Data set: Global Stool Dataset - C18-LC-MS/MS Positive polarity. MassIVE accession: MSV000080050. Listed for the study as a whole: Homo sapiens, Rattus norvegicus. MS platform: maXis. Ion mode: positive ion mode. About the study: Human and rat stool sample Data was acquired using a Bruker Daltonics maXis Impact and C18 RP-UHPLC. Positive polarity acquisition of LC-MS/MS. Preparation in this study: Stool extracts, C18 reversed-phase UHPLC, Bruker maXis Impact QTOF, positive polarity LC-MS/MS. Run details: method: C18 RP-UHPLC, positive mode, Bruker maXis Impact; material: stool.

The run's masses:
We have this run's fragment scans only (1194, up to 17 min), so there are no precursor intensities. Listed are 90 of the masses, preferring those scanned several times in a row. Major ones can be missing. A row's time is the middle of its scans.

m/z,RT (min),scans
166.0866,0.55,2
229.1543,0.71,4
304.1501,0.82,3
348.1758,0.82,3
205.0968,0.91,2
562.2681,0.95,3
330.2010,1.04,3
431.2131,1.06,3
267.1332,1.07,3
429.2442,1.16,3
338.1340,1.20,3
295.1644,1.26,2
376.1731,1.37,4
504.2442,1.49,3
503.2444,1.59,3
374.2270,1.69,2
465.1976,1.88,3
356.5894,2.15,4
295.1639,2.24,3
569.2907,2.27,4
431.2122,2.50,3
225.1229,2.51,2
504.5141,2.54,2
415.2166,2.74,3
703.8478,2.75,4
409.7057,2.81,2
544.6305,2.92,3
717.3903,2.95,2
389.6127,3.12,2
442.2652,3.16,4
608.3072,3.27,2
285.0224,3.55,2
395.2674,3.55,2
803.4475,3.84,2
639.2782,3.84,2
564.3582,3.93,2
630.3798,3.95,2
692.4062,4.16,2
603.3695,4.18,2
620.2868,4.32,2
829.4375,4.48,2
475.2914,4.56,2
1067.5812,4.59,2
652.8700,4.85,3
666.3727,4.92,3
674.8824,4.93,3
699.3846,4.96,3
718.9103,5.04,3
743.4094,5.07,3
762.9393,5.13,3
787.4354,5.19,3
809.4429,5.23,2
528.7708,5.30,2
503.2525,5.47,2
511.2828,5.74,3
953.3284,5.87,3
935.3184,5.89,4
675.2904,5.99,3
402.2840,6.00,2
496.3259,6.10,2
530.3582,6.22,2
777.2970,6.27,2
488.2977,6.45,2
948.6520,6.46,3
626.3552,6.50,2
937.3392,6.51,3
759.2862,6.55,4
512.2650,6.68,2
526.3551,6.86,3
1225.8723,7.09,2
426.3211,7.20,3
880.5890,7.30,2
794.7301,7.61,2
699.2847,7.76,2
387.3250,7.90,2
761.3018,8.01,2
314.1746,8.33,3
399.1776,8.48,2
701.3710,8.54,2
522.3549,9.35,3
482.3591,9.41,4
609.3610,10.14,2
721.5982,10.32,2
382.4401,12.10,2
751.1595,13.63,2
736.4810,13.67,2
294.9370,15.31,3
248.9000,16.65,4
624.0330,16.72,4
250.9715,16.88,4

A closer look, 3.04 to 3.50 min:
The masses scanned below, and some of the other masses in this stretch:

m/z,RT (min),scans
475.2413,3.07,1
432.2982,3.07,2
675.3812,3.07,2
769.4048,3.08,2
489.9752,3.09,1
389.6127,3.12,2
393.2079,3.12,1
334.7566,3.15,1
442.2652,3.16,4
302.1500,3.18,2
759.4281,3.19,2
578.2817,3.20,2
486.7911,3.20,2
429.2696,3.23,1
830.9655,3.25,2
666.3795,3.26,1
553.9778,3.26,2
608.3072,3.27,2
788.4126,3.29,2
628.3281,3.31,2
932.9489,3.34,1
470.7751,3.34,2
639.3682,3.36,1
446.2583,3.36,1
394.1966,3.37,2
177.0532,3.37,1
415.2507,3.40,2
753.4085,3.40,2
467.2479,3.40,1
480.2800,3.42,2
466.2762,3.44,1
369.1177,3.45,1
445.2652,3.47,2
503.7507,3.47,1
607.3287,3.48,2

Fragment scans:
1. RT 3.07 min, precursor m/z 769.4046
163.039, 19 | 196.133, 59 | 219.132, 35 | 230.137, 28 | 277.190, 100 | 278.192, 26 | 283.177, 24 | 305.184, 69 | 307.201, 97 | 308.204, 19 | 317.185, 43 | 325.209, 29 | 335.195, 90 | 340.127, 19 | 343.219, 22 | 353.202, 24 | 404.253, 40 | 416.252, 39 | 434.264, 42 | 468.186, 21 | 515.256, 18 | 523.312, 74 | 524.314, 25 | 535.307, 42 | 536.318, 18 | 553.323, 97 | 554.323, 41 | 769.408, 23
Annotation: No annotation.

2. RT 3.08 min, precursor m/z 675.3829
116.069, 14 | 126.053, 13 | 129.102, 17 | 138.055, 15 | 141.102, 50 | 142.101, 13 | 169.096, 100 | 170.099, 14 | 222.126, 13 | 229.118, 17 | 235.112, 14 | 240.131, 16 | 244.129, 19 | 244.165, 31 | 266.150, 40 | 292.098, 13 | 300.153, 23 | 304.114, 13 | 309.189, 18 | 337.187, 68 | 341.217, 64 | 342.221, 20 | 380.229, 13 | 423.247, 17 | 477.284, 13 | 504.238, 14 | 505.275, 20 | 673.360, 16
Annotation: Fragments with one fitting formula: 138.055 C7H8NO2+, 116.069 C5H10NO2+.

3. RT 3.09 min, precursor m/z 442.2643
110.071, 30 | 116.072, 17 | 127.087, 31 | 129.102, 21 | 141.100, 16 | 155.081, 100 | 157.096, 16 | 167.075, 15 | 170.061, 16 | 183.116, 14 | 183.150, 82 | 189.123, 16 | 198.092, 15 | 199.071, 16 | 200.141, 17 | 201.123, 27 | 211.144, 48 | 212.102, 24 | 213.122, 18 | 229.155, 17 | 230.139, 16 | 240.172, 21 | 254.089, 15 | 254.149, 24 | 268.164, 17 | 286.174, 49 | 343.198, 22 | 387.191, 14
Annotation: Ion formula probably C20H36N5O6+.
Ranked candidates for C20H35N5O6 [M+H]+:
  CC(C)CC(N)C(=O)N1CCCC1C(=O)NCC(=O)NC(C(=O)NCC(=O)O)C(C)C (0.11)
  CC(C)CC(NC(=O)C1CCCN1C(=O)CN)C(=O)NCC(=O)NC(C(=O)O)C(C)C (0.09)
  CCC(C)C(NC(=O)C1CCCN1C(=O)CN)C(=O)NCC(=O)NC(C(=O)O)C(C)C (in silico) (0.04)
  other (0.76)
Peaks:
  m/z 343.198 C15H27N4O5+ (loss of C5H9NO)
  m/z 286.174 C13H24N3O4+ (loss of C7H12N2O2)
  m/z 268.164 C13H22N3O3+ (loss of C7H14N2O3)
  m/z 254.149 C12H20N3O3+ (loss of C8H16N2O3)
  m/z 229.155 C11H21N2O3+
  m/z 213.122 C10H17N2O3+
  m/z 212.102 C9H14N3O3+
  m/z 211.144 C11H19N2O2+
  m/z 201.123 C9H17N2O3+
  m/z 200.141 C14H18N+
  m/z 199.071 C8H11N2O4+
  m/z 189.123 C8H17N2O3+
  m/z 183.150 C10H19N2O+
  m/z 183.116 C14H15+
  m/z 155.081 C7H11N2O2+
  m/z 129.102 C6H13N2O+
  m/z 127.087 C6H11N2O+
  m/z 110.071 C5H8N3+

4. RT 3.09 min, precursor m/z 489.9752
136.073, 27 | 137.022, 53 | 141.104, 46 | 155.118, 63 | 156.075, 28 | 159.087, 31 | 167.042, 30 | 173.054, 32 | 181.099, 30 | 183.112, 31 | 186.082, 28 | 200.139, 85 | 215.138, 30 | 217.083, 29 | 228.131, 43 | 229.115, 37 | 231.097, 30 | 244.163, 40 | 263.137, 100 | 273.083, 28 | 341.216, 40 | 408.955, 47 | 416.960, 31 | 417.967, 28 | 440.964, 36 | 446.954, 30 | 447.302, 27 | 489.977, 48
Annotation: Fragments with one fitting formula: 173.054 C6H9N2O4+, 155.118 C8H15N2O+.

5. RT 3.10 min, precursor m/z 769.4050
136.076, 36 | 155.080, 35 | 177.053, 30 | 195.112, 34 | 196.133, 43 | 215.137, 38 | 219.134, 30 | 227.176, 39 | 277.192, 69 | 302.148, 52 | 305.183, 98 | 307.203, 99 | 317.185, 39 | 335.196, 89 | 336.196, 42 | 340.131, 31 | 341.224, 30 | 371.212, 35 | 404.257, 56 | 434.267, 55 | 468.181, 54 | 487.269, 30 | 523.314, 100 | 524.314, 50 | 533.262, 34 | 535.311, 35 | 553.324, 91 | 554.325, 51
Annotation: Fragments with one fitting formula: 136.076 C8H10NO+. Possible markers: 136.076 (tyrosine immonium).

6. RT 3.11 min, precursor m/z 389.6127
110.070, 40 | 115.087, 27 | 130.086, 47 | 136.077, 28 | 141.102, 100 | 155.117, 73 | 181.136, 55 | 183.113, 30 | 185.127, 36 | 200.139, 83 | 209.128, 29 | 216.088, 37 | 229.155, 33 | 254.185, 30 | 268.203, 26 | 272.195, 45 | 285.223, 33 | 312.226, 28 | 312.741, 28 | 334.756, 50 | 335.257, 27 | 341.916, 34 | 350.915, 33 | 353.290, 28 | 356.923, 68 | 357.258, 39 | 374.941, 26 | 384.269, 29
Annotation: Fragments with one fitting formula: 115.087 C5H11N2O+.

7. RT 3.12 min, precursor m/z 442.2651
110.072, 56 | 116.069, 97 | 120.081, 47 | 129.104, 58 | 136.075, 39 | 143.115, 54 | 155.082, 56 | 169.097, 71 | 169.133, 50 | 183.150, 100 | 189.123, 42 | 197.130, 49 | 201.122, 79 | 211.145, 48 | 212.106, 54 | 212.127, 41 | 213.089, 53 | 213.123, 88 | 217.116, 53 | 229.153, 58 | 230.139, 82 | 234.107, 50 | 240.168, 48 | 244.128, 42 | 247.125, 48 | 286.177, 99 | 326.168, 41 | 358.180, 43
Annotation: Ion formula probably C20H36N5O6+. A better scan would help confirm this.
Peaks:
  m/z 326.168 C15H24N3O5+ (loss of C5H12N2O)
  m/z 244.128 C10H18N3O4+ (loss of C10H18N2O2)
  m/z 240.168 C12H22N3O2+
  m/z 234.107 C8H16N3O5+
  m/z 229.153 C11H21N2O3+
  m/z 213.123 C10H17N2O3+
  m/z 212.127 C11H18NO3+
  m/z 212.106 C14H14NO+
  m/z 201.122 C9H17N2O3+
  m/z 197.130 C15H17+
  m/z 189.123 C8H17N2O3+
  m/z 169.133 C9H17N2O+
  m/z 169.097 C8H13N2O2+
  m/z 155.082 C7H11N2O2+
  m/z 136.075 C8H10NO+
  m/z 120.081 C8H10N+

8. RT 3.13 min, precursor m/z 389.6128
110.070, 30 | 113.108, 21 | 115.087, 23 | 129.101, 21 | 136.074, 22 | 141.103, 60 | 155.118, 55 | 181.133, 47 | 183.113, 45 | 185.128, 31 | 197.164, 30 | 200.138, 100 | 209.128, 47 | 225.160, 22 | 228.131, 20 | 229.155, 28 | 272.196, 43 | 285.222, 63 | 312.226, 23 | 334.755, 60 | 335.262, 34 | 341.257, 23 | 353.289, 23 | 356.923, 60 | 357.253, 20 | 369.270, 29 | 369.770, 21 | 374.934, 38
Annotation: Fragments with one fitting formula: 155.118 C8H15N2O+, 141.103 C7H13N2O+, 115.087 C5H11N2O+, 113.108 C6H13N2+.

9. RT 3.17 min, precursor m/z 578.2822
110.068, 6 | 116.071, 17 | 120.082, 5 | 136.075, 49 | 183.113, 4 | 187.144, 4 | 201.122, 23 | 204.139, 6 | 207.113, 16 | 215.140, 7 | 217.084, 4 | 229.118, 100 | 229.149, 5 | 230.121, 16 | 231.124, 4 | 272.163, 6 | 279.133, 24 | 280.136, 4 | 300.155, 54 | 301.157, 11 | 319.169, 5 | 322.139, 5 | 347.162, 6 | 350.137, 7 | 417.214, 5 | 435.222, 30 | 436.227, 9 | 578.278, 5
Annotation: [M+H]+ of C27H39N5O9; a weak lead is CC(C)CC(NC(=O)C(CC(=O)O)NC(=O)C(N)Cc1ccc(O)cc1)C(=O)NC(C)C(=O)N1CCCC1C(=O)O or something close to it. Likely class: Polypeptides.
Peaks:
  m/z 578.278 precursor
  m/z 435.222 C21H31N4O6+ (loss of C6H9NO3)
  m/z 347.162 C18H23N2O5+
  m/z 322.139 C15H20N3O5+
  m/z 319.169 C22H23O2+
  m/z 300.155 C13H22N3O5+
  m/z 279.133 C14H19N2O4+
  m/z 272.163 C17H22NO2+
  m/z 229.118 C10H17N2O4+
  m/z 217.084 C13H13O3+
  m/z 215.140 C10H19N2O3+
  m/z 207.113 C11H15N2O2+
  m/z 204.139 C13H18NO+
  m/z 201.122 C9H17N2O3+
  m/z 187.144 C9H19N2O2+
  m/z 183.113 C9H15N2O2+
  m/z 136.075 C8H10NO+
  m/z 116.071 C5H10NO2+

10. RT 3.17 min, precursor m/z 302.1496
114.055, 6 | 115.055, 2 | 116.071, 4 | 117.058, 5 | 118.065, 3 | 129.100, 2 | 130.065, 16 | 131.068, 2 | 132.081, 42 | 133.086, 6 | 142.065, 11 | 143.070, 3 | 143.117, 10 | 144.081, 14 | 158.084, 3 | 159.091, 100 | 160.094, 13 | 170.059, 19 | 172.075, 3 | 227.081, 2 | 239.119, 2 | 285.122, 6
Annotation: Tentative: trp-pro (C16H19N3O3, [M+H]+), NC(Cc1c[nH]c2ccccc12)C(=O)N1CCCC1C(=O)O, or a close isomer. Compound class: Organic acids and derivatives > Carboxylic acids and derivatives.
Peaks:
  m/z 285.122 C16H17N2O3+ (loss of NH3)
  m/z 170.059 C11H8NO+ (loss of C5H12N2O2)
  m/z 159.091 C10H11N2+ (loss of C6H9NO3)
  m/z 144.081 C10H10N+ (loss of C6H10N2O3)
  m/z 132.081 C9H10N+ (loss of C7H10N2O3)

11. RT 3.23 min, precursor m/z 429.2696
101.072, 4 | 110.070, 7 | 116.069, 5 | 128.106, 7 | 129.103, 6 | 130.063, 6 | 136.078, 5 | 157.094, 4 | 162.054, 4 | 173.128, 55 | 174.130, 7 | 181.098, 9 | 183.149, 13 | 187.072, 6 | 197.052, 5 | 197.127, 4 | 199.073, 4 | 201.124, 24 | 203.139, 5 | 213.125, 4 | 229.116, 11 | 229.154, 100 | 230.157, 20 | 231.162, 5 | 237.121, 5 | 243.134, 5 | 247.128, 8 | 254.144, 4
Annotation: C20H37N4O6+; most likely C20H36N4O6 as [M+H]+. No structure assigned.
Ranked candidates for C20H36N4O6 [M+H]+:
  CCC(C)C(NC(=O)C1CCCN1C(=O)C(NC(=O)C(N)C(C)O)C(C)C)C(=O)O (in silico) (0.07)
  CC(C)CC(NC(=O)C1CCCN1C(=O)C(NC(=O)C(N)C(C)O)C(C)C)C(=O)O (in silico) (0.06)
  other (0.87)
Peaks:
  m/z 247.128 C10H19N2O5+ (loss of C10H18N2O)
  m/z 243.134 C11H19N2O4+ (loss of C9H18N2O2)
  m/z 237.121 C12H17N2O3+ (loss of C8H20N2O3)
  m/z 229.154 C11H21N2O3+
  m/z 229.116 C10H17N2O4+
  m/z 203.139 C9H19N2O3+
  m/z 201.124 C9H17N2O3+
  m/z 197.127 C10H17N2O2+
  m/z 187.072 C7H11N2O4+
  m/z 183.149 C10H19N2O+
  m/z 173.128 C8H17N2O2+
  m/z 162.054 C9H8NO2+
  m/z 130.063 C9H8N+
  m/z 128.106 C7H14NO+
  m/z 101.072 C4H9N2O+

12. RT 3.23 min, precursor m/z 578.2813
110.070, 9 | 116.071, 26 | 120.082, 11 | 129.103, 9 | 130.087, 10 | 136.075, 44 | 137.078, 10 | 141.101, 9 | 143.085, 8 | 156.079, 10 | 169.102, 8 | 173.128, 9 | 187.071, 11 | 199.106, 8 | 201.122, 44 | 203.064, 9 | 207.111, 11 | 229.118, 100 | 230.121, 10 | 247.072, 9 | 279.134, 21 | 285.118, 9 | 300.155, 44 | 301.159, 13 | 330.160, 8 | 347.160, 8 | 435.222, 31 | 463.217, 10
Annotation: Ion formula probably C27H40N5O9+.
Ranked candidates for C27H39N5O9 [M+H]+:
  CC(NC(=O)C(NC(=O)C(N)CCC(=O)O)C(C)C)C(=O)NC(Cc1ccc(O)cc1)C(=O)N1CCCC1C(=O)O (in silico) (0.11)
  other (0.89)
Peaks:
  m/z 463.217 C22H31N4O7+ (loss of C5H9NO2)
  m/z 435.222 C21H31N4O6+ (loss of C6H9NO3)
  m/z 347.160 C18H23N2O5+
  m/z 330.160 C9H24N5O8+
  m/z 300.155 C13H22N3O5+
  m/z 279.134 C14H19N2O4+
  m/z 247.072 C12H11N2O4+
  m/z 229.118 C10H17N2O4+
  m/z 207.111 C11H15N2O2+
  m/z 201.122 C9H17N2O3+
  m/z 199.106 C9H15N2O3+
  m/z 187.071 C7H11N2O4+
  m/z 173.128 C8H17N2O2+
  m/z 143.085 C11H11+
  m/z 141.101 C7H13N2O+
  m/z 136.075 C8H10NO+
  m/z 116.071 C5H10NO2+
  m/z 110.070 C5H8N3+

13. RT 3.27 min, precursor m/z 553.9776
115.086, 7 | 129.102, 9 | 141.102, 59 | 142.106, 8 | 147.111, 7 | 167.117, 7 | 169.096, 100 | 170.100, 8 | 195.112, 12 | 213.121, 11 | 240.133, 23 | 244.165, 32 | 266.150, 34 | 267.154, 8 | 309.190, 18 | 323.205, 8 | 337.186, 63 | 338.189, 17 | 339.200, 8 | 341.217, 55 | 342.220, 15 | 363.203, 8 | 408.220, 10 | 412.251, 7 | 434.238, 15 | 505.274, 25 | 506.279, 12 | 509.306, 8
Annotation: Fragments with one fitting formula: 147.111 C6H15N2O2+, 129.102 C6H13N2O+, 115.086 C5H11N2O+.

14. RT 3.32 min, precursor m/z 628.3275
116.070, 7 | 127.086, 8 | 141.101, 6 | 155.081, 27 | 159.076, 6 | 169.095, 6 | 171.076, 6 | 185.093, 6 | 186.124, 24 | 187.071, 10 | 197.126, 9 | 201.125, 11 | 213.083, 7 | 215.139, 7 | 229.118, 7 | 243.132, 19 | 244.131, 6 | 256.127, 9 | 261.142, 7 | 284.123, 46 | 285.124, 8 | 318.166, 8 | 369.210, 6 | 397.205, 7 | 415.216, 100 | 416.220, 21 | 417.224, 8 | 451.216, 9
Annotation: C27H46N7O10+; most likely C27H45N7O10 as [M+H]+. No structure assigned.
Ranked candidates for C27H45N7O10 [M+H]+:
  CCC(C)C(NC(=O)C(CCC(=O)O)NC(=O)CNC(=O)C1CCCN1C(=O)C(NC(=O)C(N)CC(N)=O)C(C)C)C(=O)O (in silico) (0.08)
  CC(C)CC(NC(=O)C(CCC(=O)O)NC(=O)CNC(=O)C1CCCN1C(=O)C(NC(=O)C(N)CC(N)=O)C(C)C)C(=O)O (in silico) (0.03)
  other (0.89)
Peaks:
  m/z 261.142 C11H21N2O5+
  m/z 215.139 C10H19N2O3+
  m/z 213.083 C4H13N4O6+
  m/z 201.125 C12H15N3+•
  m/z 186.124 C8H16N3O2+
  m/z 171.076 C7H11N2O3+
  m/z 159.076 C6H11N2O3+
  m/z 155.081 C7H11N2O2+
  m/z 141.101 C7H13N2O+
  m/z 127.086 C6H11N2O+
  m/z 116.070 C5H10NO2+

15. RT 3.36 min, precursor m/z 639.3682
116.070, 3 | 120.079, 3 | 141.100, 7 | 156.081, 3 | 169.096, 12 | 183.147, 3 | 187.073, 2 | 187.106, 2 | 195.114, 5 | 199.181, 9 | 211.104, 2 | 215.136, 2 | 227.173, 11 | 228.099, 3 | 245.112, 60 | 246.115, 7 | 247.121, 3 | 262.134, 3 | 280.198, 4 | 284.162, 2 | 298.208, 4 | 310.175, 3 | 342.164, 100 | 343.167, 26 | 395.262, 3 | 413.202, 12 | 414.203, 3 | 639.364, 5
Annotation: C30H51N6O9+; most likely C30H50N6O9 as [M+H]+. No structure assigned. Likely class: Polypeptides.
Peaks:
  m/z 639.364 precursor
  m/z 413.202 C18H29N4O7+
  m/z 342.164 C15H24N3O6+
  m/z 298.208 C10H28N5O5+
  m/z 245.112 C10H17N2O5+
  m/z 199.181 C11H23N2O+
  m/z 195.114 C10H15N2O2+

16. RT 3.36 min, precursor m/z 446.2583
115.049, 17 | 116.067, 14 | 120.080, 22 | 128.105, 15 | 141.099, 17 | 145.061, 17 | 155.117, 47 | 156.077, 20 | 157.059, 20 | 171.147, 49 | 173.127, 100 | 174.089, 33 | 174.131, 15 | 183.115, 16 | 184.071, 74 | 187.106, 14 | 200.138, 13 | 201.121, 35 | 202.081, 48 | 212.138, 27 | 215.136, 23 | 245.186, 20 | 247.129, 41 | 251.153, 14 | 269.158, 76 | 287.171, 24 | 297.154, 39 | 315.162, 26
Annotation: Fragments with one fitting formula: 120.080 C8H10N+, 115.049 C4H7N2O2+. Possible markers: 120.080 (phenylalanine immonium).

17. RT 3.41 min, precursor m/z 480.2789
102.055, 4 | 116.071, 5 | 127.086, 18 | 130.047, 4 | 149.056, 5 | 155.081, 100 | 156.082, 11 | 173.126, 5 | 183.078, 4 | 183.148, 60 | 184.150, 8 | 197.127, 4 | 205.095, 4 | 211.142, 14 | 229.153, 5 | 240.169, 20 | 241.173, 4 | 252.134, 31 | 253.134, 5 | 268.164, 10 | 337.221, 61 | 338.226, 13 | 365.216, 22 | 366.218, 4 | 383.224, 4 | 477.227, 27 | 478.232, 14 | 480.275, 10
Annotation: [M+H]+ of C23H37N5O6; a weak lead is CCC(C)C(NC(=O)C1CCCN1C(=O)CNC(=O)C1CCCN1)C(=O)N1CCCC1C(=O)O or something close to it. Likely class: Polypeptides.
Peaks:
  m/z 480.275 precursor
  m/z 365.216 C18H29N4O4+ (loss of C5H9NO2)
  m/z 337.221 C17H29N4O3+ (loss of C6H9NO3)
  m/z 268.164 C13H22N3O3+
  m/z 252.134 C12H18N3O3+
  m/z 240.169 C12H22N3O2+
  m/z 229.153 C11H21N2O3+
  m/z 183.148 C10H19N2O+
  m/z 155.081 C7H11N2O2+
  m/z 149.056 C4H9N2O4+
  m/z 127.086 C6H11N2O+
  m/z 116.071 C5H10NO2+

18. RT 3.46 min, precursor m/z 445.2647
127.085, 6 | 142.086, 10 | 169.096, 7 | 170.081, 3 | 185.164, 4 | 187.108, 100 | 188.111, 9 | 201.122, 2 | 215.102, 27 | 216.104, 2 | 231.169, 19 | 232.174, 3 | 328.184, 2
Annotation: C20H37N4O7+; most likely C20H36N4O7 as [M+H]+. No structure assigned. Likely class: Polypeptides.
Ranked candidates for C20H36N4O7 [M+H]+:
  CC(C)CC(NC(=O)C(NC(=O)C(N)CC(=O)O)C(C)C)C(=O)NC(C(=O)O)C(C)C (in silico) (0.16)
  CCC(C)C(NC(=O)C(NC(=O)C(N)CC(=O)O)C(C)C)C(=O)NC(C(=O)O)C(C)C (in silico) (0.05)
  other (0.79)
Peaks:
  m/z 231.169 C11H23N2O3+
  m/z 215.102 C9H15N2O4+
  m/z 187.108 C8H15N2O3+
  m/z 185.164 C10H21N2O+
  m/z 169.096 C8H13N2O2+
  m/z 142.086 C7H12NO2+
  m/z 127.085 C6H11N2O+

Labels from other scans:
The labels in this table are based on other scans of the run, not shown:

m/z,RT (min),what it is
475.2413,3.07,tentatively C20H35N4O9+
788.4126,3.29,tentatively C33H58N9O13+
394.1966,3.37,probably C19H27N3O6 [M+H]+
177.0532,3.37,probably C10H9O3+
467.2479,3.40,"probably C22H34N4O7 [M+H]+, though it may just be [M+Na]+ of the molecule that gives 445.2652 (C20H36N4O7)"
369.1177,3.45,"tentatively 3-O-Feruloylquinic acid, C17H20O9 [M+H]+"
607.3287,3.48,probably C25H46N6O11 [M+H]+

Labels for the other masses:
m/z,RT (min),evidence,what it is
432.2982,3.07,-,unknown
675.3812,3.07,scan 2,unknown
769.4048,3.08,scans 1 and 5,unknown
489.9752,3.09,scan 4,unknown
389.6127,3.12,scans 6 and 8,unknown
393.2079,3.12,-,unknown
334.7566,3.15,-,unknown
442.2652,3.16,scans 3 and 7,tentatively C20H36N5O6+
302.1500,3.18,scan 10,"tentatively trp-pro or an isomer, C16H19N3O3 [M+H]+"
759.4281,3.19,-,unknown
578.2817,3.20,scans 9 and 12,"tentatively CC(C)CC(NC(=O)C(CC(=O)O)NC(=O)C(N)Cc1ccc(O)cc1)C(=O)NC(C)C(=O)N1CCCC1C(=O)O or an isomer, C27H39N5O9 [M+H]+"
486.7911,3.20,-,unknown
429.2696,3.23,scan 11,probably C20H36N4O6 [M+H]+
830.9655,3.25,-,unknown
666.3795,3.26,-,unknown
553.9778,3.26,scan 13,unknown
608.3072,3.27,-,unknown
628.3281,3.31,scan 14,probably C27H45N7O10 [M+H]+
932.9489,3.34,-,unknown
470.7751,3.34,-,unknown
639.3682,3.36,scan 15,probably C30H50N6O9 [M+H]+
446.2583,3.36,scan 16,unknown
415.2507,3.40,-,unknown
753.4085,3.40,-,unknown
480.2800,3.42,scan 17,"tentatively CCC(C)C(NC(=O)C1CCCN1C(=O)CNC(=O)C1CCCN1)C(=O)N1CCCC1C(=O)O or an isomer, C23H37N5O6 [M+H]+"
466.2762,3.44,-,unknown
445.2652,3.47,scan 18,probably C20H36N4O7 [M+H]+
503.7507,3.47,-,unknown